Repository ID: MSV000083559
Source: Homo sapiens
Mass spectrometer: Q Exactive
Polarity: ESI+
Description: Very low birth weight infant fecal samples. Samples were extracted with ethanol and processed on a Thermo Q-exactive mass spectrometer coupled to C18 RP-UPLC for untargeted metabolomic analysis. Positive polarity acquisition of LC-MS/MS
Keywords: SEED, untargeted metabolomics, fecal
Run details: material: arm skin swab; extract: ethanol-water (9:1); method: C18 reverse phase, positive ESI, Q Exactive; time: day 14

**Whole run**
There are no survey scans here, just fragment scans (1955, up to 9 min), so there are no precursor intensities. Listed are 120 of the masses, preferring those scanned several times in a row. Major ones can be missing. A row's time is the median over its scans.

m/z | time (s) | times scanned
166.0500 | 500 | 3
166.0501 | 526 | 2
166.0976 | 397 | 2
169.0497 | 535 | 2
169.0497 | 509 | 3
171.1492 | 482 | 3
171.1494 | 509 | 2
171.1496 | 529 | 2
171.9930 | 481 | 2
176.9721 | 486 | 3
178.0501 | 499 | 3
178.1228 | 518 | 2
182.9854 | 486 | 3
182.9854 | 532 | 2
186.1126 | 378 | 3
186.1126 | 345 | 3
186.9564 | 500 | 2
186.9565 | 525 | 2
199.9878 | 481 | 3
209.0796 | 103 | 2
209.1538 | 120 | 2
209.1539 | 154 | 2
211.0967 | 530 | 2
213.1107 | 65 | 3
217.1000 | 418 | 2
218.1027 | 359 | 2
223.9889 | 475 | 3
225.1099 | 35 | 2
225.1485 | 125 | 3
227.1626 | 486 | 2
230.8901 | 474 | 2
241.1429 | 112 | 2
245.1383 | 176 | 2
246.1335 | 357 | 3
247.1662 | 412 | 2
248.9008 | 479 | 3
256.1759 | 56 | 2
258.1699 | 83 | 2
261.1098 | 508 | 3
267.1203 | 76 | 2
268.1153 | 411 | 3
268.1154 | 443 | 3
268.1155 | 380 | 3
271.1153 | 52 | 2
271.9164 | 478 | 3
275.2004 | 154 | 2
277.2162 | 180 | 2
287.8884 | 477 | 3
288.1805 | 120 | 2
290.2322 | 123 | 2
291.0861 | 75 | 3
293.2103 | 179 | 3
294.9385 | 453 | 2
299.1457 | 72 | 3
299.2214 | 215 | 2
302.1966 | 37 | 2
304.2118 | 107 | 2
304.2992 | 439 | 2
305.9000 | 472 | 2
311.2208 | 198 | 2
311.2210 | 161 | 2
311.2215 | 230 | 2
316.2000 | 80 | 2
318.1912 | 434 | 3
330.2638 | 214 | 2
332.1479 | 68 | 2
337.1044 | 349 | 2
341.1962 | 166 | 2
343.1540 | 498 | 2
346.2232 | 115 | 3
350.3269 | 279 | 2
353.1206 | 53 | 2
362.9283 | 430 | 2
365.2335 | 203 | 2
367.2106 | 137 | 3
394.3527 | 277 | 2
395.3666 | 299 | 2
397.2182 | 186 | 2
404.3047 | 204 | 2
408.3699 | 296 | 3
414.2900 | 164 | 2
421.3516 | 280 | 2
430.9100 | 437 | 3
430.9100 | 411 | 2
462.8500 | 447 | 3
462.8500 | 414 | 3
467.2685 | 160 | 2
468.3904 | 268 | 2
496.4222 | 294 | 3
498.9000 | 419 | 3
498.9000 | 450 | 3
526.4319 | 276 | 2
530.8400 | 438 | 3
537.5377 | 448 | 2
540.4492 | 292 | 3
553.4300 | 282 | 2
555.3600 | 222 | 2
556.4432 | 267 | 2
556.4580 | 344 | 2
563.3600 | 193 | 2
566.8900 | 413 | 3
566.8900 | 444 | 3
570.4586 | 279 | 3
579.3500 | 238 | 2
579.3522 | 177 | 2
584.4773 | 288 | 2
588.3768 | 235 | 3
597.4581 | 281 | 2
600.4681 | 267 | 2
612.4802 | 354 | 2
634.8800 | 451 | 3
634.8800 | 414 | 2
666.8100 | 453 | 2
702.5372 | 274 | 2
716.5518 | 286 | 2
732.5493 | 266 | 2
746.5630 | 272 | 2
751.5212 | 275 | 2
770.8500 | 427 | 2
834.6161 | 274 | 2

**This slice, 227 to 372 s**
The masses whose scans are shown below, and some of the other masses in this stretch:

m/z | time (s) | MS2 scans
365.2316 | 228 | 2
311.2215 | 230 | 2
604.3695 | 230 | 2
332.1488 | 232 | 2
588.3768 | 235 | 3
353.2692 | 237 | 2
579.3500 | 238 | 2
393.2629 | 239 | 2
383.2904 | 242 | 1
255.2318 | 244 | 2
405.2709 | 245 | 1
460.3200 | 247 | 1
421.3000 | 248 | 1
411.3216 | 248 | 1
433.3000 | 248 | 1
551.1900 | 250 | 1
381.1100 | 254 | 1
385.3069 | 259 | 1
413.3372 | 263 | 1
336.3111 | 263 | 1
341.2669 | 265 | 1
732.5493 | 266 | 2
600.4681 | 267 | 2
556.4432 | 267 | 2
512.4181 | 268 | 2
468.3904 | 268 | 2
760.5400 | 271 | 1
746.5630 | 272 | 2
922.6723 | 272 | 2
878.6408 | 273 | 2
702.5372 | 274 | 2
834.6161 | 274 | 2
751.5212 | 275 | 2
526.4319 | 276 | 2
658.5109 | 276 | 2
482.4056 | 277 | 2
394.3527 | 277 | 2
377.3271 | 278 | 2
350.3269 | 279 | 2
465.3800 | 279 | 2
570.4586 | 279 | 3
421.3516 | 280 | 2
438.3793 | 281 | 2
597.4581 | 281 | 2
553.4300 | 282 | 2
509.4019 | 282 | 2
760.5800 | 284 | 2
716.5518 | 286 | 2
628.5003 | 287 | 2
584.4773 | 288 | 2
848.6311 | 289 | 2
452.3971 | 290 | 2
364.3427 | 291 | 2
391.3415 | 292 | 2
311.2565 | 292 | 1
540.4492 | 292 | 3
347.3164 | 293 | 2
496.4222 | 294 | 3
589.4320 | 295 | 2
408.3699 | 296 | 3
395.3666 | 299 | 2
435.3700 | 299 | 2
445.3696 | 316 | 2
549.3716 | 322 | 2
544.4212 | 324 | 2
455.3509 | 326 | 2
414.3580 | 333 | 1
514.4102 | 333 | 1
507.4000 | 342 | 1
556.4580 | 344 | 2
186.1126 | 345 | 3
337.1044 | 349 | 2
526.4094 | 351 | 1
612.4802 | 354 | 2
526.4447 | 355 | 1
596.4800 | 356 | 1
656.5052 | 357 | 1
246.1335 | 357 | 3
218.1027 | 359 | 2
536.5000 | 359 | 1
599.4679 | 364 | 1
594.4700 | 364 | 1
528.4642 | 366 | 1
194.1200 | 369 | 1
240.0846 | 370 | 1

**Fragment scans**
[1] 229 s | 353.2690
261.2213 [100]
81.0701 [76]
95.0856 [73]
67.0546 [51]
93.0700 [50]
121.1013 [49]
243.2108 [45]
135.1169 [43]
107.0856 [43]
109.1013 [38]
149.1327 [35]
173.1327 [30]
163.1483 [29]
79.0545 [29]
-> Assigned product ions: 261.2213 C18H29O+, 81.0701 C6H9+. Tentatively the lipid MG 18:3 (C21H36O4, [M+H]+). Estimated probability 0.57.

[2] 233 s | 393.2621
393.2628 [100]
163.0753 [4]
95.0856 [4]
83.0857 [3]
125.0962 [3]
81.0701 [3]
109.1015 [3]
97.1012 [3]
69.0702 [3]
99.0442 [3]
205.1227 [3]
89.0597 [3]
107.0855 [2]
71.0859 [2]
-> Tentative composition C23H37O5+. This scan alone may not settle the call. Estimated probability 0.87.

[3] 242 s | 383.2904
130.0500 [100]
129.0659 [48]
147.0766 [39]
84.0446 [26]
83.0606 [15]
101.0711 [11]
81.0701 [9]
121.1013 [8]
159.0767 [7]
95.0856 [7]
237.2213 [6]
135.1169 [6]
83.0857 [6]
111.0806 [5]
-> Assigned ions: 147.0766 C5H11N2O3+, 130.0500 C5H8NO3+, 129.0659 C5H9N2O2+, 84.0446 C4H6NO+. Tentatively the lipid FA 16:1 amide of glutamine (C21H38N2O4, [M+H]+). Estimated probability 0.58.

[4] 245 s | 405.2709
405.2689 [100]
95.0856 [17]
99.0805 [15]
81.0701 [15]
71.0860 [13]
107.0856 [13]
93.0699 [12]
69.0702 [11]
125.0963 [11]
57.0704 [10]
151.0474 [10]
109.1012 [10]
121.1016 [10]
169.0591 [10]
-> Comes out with scan 3, and together they fit one molecule, C21H38N2O4, as [M+H]+ there and [M+Na]+ here. Without that clue: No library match. Tentative formulas, best first: C18H37N4O6+, score 0.65. If right, neutral C18H36N4O6, [M+H]+. Small ions: 107.0856 C8H11+, 95.0856 C7H11+, 93.0699 C7H9+, 81.0701 C6H9+, 71.0860 C5H11+.

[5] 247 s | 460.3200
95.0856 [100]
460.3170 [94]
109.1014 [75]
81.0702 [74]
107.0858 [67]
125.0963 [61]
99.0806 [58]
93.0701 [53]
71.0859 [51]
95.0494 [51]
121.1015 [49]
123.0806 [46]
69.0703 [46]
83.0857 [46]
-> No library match. Tentative formulas, best first: C31H42NO2+, score 0.52. Assuming C31H42NO2+: assigned ions: 109.1014 C8H13+, 107.0858 C8H11+, 95.0856 C7H11+, 81.0702 C6H9+.

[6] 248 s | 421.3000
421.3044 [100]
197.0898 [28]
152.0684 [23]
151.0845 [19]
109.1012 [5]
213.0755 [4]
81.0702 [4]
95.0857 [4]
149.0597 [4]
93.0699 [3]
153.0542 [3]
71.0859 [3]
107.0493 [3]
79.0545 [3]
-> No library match. No confident formula. Small ions: 109.1012 C8H13+, 95.0857 C7H11+, 93.0699 C7H9+, 81.0702 C6H9+, 71.0859 C5H11+.

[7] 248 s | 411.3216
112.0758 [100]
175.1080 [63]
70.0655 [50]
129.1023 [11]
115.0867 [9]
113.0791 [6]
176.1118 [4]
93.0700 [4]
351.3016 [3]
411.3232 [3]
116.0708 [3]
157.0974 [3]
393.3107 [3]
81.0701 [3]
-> Assigned ions: 175.1080 C7H15N2O3+, 129.1023 C6H13N2O+, 115.0867 C5H11N2O+, 112.0758 C6H10NO+, 93.0700 C7H9+, 70.0655 C4H8N+. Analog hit: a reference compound | CCCCCCCCCCCCCCCC(=O)NCCCC(NC(C)=O)C(=O)O | [M+H]+ | delta -2.0157 | -H2. That gives C23H42N2O4 ([M+H]+). Most simply two fewer hydrogens (one more ring or double bond), position undetermined.

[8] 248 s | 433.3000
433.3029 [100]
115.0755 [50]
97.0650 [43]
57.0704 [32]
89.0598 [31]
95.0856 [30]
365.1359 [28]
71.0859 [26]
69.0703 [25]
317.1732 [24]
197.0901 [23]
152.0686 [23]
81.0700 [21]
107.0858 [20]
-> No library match. No confident formula. Small ions: 95.0856 C7H11+, 89.0598 C4H9O2+, 71.0859 C5H11+, 69.0703 C5H9+, 57.0704 C4H9+. Possible markers: 89.0598 (polyethylene glycol unit).

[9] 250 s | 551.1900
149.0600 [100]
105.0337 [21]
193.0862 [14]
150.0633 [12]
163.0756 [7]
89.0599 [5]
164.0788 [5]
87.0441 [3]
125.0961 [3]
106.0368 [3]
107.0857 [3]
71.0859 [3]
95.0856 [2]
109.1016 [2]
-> Peaks explained: 193.0862 C11H13O3+, 163.0756 C10H11O2+, 149.0600 C9H9O2+, 105.0337 C7H5O+. The ion is C30H31O10+. Estimated probability 0.99.

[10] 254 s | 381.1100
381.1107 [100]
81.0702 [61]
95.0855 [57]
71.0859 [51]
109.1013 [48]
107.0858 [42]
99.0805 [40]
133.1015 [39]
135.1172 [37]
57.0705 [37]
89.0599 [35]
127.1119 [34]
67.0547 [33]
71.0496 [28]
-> Assigned product ions: 109.1013 C8H13+, 95.0855 C7H11+, 81.0702 C6H9+, 71.0859 C5H11+. Best formula C20H22O5 as [M+K]+; not identified further.

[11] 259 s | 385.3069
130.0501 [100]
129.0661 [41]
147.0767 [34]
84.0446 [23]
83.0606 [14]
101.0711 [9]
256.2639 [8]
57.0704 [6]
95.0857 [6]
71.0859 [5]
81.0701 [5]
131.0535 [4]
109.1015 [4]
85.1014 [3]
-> C21H40N2O4, seen as [M+H]+. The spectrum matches Gln-C16:0, CCCCCCCCCCCCCCCC(=O)NC(CCC(N)=O)C(=O)O (MSI level 2). Chain isomers are possible.

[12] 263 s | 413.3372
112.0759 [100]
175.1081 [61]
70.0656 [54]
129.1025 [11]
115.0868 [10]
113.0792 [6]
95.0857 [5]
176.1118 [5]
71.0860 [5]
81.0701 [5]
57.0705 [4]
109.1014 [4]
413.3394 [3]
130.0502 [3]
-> Peaks explained: 175.1081 C7H15N2O3+, 112.0759 C6H10NO+, 70.0656 C4H8N+. Ion C23H45N2O4+, likely [M+H]+ of C23H44N2O4; structure open. Estimated probability 0.98.

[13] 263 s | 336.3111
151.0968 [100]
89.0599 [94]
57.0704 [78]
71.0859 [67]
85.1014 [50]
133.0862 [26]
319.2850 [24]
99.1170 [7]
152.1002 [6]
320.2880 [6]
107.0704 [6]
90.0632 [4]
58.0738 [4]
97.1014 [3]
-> Peaks explained: 151.0968 C6H15O4+, 57.0704 C4H9+. [M+NH4]+ of C18H38O4; probably Triethylene Glycol Monododecyl Ether, CCCCCCCCCCCCOCCOCCOCCO or a near isomer. Estimated probability 0.79.

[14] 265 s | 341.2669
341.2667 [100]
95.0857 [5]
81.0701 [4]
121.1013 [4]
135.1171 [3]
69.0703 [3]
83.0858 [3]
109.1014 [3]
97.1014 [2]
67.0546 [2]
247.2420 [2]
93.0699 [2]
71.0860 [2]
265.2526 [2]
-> Elutes with scan 13, and the two masses fit one molecule, C18H38O4, as [M+NH4]+ there and [M+Na]+ here. Without that clue: Fragments: 135.1171 C10H15+, 95.0857 C7H11+, 81.0701 C6H9+. The ion is C20H37O4+. Estimated probability 1.00.

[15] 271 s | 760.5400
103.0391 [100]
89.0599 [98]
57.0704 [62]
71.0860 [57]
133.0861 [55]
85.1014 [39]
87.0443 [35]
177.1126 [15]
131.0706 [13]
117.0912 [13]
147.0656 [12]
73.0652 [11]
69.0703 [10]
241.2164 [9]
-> Fragments: 103.0391 C4H7O3+, 89.0599 C4H9O2+, 71.0860 C5H11+, 57.0704 C4H9+. Tentatively CCCCCCCCCCCCCOCCOCCOCCOCCOCCOCCOCCOCCOCCOCCOCCOCC(=O)O or a related isomer (C37H74O14, [M+NH4]+). Estimated probability 0.56.

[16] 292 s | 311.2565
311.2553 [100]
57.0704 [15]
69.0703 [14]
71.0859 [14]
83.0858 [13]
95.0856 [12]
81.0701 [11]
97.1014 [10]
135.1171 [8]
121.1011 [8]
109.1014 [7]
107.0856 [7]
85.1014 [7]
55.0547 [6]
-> Fragment formulas: 83.0858 C6H11+, 71.0859 C5H11+, 69.0703 C5H9+, 57.0704 C4H9+. Lipid MG 16:1 (C19H36O4, [M+H-H2O]+), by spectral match.

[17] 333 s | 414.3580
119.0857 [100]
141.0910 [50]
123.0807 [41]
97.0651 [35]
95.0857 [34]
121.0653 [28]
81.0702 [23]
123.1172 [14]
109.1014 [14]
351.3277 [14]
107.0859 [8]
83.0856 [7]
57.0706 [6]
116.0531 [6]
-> Fragments: 141.0910 C8H13O2+, 121.0653 C8H9O+, 119.0857 C9H11+, 97.0651 C6H9O+, 95.0857 C7H11+, 81.0702 C6H9+. Ion C24H48NO4+, likely [M+NH4]+ of C24H44O4; structure open. Estimated probability 0.97.

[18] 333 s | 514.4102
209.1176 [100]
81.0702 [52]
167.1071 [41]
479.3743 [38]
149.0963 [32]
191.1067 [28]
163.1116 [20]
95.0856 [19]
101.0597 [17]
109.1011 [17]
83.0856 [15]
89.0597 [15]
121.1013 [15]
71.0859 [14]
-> Fragment formulas: 479.3743 C29H51O5+, 209.1176 C12H17O3+, 167.1071 C10H15O2+, 81.0702 C6H9+. Ion C29H56NO6+, likely [M+NH4]+ of C29H52O6; structure open. Estimated probability 0.97.

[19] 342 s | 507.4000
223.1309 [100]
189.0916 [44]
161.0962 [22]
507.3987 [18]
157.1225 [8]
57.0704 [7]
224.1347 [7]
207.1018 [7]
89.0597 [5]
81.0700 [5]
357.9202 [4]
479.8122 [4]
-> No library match. No confident formula. Small ions: 89.0597 C4H9O2+, 57.0704 C4H9+.

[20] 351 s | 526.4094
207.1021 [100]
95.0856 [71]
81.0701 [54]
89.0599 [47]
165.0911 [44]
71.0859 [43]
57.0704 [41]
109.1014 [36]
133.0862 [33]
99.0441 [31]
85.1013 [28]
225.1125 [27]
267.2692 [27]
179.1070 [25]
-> Fragment formulas: 207.1021 C12H15O3+, 95.0856 C7H11+. Ion C30H56NO6+, likely [M+NH4]+ of C30H52O6; structure open. Estimated probability 0.97.

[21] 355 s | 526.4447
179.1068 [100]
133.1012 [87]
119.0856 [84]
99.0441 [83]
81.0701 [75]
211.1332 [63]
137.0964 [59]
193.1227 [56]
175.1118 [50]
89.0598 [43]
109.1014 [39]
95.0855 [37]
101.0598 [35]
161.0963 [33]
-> Fragments: 211.1332 C12H19O3+, 179.1068 C11H15O2+, 133.1012 C10H13+, 119.0856 C9H11+, 99.0441 C5H7O2+, 81.0701 C6H9+. Tentative composition C31H60NO5+. Estimated probability 0.56.

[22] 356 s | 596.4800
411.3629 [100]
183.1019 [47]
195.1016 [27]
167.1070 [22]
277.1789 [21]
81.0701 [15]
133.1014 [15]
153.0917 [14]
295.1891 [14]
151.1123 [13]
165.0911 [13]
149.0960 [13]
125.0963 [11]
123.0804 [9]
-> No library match. Tentative formulas, best first: C35H67NO4P+, score 0.16. Small ions: 133.1014 C10H13+, 81.0701 C6H9+.

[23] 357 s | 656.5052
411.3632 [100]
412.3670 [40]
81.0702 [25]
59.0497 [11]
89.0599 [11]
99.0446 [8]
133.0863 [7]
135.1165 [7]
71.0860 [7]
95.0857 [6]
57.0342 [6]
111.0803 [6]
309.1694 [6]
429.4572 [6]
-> Tentative composition C37H70NO8+. This scan alone may not settle the call. Much of the strong signal is not assigned to this ion.

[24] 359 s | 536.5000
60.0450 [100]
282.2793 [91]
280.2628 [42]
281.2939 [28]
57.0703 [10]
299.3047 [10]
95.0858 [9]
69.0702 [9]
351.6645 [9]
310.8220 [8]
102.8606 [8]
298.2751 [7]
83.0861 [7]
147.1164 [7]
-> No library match. Tentative formulas, best first: C34H66NO3+, score 0.21. Small ions: 95.0858 C7H11+, 83.0861 C6H11+, 69.0702 C5H9+, 60.0450 C2H6NO+, 57.0703 C4H9+.

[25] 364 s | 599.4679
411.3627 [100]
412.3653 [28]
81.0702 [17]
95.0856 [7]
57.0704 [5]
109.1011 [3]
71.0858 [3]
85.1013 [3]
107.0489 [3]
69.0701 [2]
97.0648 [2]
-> Peaks explained: 411.3627 C29H47O+, 95.0856 C7H11+, 81.0702 C6H9+, 57.0704 C4H9+. Ion C38H63O5+, likely [M+H]+ of C38H62O5; structure open. Estimated probability 0.79.
Ranked candidates for C38H62O5 [M+H]+: CCC(CCC(C)C1CCC2C3C(=O)C=C4CC(OC(=O)CCCCCCCC(=O)O)CCC4(C)C3CCC12C)C(C)C (in silico): 0.13; CCCCCCCCCCCCC=CC12C(=O)OC3(C)OC4(C)OC(=O)C(=CC1CCCCCCCCCCCC)C4C32: 0.06; none of these: 0.81

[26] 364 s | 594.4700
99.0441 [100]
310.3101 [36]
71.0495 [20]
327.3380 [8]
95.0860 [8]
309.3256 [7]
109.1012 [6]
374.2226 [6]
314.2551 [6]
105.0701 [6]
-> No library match. No confident formula. Small ions: 109.1012 C8H13+, 105.0701 C8H9+, 95.0860 C7H11+.

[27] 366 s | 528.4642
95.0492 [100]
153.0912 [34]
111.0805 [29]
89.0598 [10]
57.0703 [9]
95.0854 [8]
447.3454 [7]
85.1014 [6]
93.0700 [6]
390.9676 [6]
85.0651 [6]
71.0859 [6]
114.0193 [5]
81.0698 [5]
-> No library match. Tentative formulas, best first: C31H62NO5+, score 0.66. Assuming C31H62NO5+: peaks explained: 153.0912 C9H13O2+, 95.0492 C6H7O+.

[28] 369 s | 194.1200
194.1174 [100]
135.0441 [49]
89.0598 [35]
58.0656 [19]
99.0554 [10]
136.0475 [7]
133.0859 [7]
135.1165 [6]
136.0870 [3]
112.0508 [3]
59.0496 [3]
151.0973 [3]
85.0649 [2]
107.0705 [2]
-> Peaks explained: 135.1165 C10H15+, 135.0441 C8H7O2+, 85.0649 C5H9O+, 59.0496 C3H7O+, 58.0656 C3H8N+. Ion C11H16NO2+, likely [M+H]+ of C11H15NO2; structure open. Estimated probability 0.80.

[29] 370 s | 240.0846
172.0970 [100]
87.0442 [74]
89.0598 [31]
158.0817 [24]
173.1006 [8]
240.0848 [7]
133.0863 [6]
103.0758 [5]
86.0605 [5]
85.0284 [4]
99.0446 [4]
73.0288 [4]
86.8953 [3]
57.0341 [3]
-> Ion C9H15NNaO5+, likely [M+Na]+ of C9H15NO5; structure open. This ion alone may not settle the call. Estimated probability 0.76.

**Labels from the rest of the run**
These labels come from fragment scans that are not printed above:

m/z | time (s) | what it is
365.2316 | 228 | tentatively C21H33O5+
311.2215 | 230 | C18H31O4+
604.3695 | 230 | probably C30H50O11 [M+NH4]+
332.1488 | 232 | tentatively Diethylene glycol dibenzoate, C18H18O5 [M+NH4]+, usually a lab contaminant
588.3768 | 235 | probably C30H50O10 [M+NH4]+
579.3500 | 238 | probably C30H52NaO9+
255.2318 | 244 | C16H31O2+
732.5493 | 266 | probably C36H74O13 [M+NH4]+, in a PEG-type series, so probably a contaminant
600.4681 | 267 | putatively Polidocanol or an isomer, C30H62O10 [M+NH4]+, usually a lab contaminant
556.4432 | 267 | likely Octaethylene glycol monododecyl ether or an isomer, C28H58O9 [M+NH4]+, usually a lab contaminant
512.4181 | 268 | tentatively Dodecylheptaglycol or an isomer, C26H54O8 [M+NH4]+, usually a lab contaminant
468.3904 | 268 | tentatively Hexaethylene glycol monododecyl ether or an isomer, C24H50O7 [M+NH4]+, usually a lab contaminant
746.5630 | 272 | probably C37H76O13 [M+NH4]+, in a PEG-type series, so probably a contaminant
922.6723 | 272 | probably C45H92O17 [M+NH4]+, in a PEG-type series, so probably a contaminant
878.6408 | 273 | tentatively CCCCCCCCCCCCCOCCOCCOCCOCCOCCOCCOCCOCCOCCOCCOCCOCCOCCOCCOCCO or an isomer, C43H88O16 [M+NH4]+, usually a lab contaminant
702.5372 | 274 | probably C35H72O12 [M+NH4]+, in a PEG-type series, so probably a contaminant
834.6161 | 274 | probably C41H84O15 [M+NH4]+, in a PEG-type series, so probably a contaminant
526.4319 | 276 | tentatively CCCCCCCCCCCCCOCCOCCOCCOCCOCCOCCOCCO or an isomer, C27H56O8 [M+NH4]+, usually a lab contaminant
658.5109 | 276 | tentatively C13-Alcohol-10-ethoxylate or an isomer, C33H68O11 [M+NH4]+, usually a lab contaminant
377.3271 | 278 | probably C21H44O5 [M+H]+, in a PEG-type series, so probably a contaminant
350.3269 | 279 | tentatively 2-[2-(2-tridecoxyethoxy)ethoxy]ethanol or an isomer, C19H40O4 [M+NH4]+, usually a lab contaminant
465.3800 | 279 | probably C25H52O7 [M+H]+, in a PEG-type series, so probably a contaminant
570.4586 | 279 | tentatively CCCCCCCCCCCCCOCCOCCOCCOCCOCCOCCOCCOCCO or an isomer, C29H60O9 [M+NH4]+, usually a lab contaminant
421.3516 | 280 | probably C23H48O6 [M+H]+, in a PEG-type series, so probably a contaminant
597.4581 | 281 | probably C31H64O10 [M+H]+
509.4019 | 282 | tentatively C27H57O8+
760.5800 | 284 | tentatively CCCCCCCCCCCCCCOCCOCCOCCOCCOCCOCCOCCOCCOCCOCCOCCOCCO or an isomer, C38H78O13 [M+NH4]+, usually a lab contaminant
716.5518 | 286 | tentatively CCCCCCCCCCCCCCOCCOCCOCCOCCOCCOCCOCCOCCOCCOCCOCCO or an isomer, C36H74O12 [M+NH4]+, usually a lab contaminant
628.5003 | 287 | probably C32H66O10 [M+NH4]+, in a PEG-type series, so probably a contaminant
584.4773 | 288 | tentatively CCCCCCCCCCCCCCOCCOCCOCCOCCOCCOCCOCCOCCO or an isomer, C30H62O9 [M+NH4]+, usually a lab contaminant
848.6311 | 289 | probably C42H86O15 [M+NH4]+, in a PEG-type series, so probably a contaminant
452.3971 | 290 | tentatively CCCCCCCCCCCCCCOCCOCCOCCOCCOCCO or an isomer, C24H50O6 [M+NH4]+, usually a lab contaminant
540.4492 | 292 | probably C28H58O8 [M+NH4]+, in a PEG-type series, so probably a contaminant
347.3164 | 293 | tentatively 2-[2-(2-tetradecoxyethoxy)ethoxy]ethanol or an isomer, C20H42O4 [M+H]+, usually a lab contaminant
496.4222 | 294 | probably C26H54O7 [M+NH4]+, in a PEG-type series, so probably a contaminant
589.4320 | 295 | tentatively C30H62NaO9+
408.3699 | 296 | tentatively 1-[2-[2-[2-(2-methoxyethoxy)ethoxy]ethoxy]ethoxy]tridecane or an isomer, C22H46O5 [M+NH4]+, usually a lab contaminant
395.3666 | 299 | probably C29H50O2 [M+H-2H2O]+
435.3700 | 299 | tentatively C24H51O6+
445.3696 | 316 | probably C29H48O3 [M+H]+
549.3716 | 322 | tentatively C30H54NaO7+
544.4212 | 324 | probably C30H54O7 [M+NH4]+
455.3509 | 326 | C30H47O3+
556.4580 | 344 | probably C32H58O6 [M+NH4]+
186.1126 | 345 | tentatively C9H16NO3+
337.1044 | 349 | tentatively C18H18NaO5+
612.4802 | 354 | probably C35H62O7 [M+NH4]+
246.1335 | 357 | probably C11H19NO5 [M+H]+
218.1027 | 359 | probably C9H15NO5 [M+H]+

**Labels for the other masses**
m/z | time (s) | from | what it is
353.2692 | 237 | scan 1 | tentatively MG 18:3, C21H36O4 [M+H]+
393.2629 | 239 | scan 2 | tentatively C23H37O5+
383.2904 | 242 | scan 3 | tentatively FA 16:1 amide of glutamine, C21H38N2O4 [M+H]+
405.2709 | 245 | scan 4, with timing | probably [M+Na]+ of the molecule that gives 383.2904 (tentatively FA 16:1 amide of glutamine)
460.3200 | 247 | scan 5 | not assigned
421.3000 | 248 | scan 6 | not assigned
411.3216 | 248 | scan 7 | probably C23H42N2O4 [M+H]+
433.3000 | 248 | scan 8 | not assigned
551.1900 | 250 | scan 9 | C30H31O10+
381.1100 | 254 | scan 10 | probably C20H22O5 [M+K]+
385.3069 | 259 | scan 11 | putatively Gln-C16:0 or an isomer, C21H40N2O4 [M+H]+
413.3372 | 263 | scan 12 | probably C23H44N2O4 [M+H]+
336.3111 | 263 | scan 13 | likely Triethylene Glycol Monododecyl Ether or an isomer, C18H38O4 [M+NH4]+, usually a lab contaminant
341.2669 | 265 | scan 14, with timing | C20H37O4+, though it may just be [M+Na]+ of the molecule that gives 336.3111 (likely Triethylene Glycol Monododecyl Ether or an isomer), usually a lab contaminant
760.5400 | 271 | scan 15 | tentatively CCCCCCCCCCCCCOCCOCCOCCOCCOCCOCCOCCOCCOCCOCCOCCOCC(=O)O or an isomer, C37H74O14 [M+NH4]+, usually a lab contaminant
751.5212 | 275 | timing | probably [M+Na]+ of the molecule that gives 746.5630 (C37H76O13), in a PEG-type series, so probably a contaminant
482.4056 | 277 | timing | probably [M+NH4]+ of the molecule that gives 465.3800 (C25H52O7), in a PEG-type series, so probably a contaminant
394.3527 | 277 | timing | probably [M+NH4]+ of the molecule that gives 377.3271 (C21H44O5), in a PEG-type series, so probably a contaminant
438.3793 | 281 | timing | probably [M+NH4]+ of the molecule that gives 421.3516 (C23H48O6), in a PEG-type series, so probably a contaminant
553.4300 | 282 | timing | probably [M+H]+ of the molecule that gives 570.4586 (tentatively CCCCCCCCCCCCCOCCOCCOCCOCCOCCOCCOCCOCCO or an isomer), usually a lab contaminant
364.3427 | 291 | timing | probably [M+NH4]+ of the molecule that gives 347.3164 (tentatively 2-[2-(2-tetradecoxyethoxy)ethoxy]ethanol or an isomer), usually a lab contaminant
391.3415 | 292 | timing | probably [M+H]+ of the molecule that gives 408.3699 (C22H46O5), usually a lab contaminant
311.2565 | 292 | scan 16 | putatively MG 16:1, C19H36O4 [M+H-H2O]+
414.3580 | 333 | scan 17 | probably C24H44O4 [M+NH4]+
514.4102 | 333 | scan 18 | probably C29H52O6 [M+NH4]+
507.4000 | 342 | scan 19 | not assigned
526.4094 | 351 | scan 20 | probably C30H52O6 [M+NH4]+
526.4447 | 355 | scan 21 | tentatively C31H60NO5+
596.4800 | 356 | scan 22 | not assigned
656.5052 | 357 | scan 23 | tentatively C37H70NO8+ (the spectrum may be mixed)
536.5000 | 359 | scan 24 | not assigned
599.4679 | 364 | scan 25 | probably C38H62O5 [M+H]+
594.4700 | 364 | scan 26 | not assigned
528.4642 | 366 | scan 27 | not assigned
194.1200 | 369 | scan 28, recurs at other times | probably C11H15NO2 [M+H]+ (perhaps background, or a peak's tail)
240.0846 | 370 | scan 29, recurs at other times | probably C9H15NO5 [M+Na]+ (perhaps background, or a peak's tail)

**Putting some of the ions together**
- At 242 s, 2 masses probably come from one molecule, tentatively FA 16:1 amide of glutamine (C21H38N2O4): 383.2904 [M+H]+ and 405.2709 [M+Na]+.
- At 272 s, 2 masses probably come from one molecule, C37H76O13, in a PEG-type series, so probably a contaminant: 746.5630 [M+NH4]+ and 751.5212 [M+Na]+.
- At 278 s, 2 masses probably come from one molecule, C21H44O5, in a PEG-type series, so probably a contaminant: 377.3271 [M+H]+ and 394.3527 [M+NH4]+.
- At 279 s, 2 masses probably come from one molecule, C25H52O7, in a PEG-type series, so probably a contaminant: 465.3800 [M+H]+ and 482.4056 [M+NH4]+.
- At 279 s, 2 masses probably come from one molecule, tentatively CCCCCCCCCCCCCOCCOCCOCCOCCOCCOCCOCCOCCO or an isomer (C29H60O9), usually a lab contaminant: 570.4586 [M+NH4]+ and 553.4300 [M+H]+.
- At 280 s, 2 masses probably come from one molecule, C23H48O6, in a PEG-type series, so probably a contaminant: 421.3516 [M+H]+ and 438.3793 [M+NH4]+.
- At 293 s, 2 masses probably come from one molecule, tentatively 2-[2-(2-tetradecoxyethoxy)ethoxy]ethanol or an isomer (C20H42O4), usually a lab contaminant: 347.3164 [M+H]+ and 364.3427 [M+NH4]+.
- At 296 s, 2 masses probably come from one molecule, tentatively 1-[2-[2-[2-(2-methoxyethoxy)ethoxy]ethoxy]ethoxy]tridecane or an isomer (C22H46O5), usually a lab contaminant: 408.3699 [M+NH4]+ and 391.3415 [M+H]+.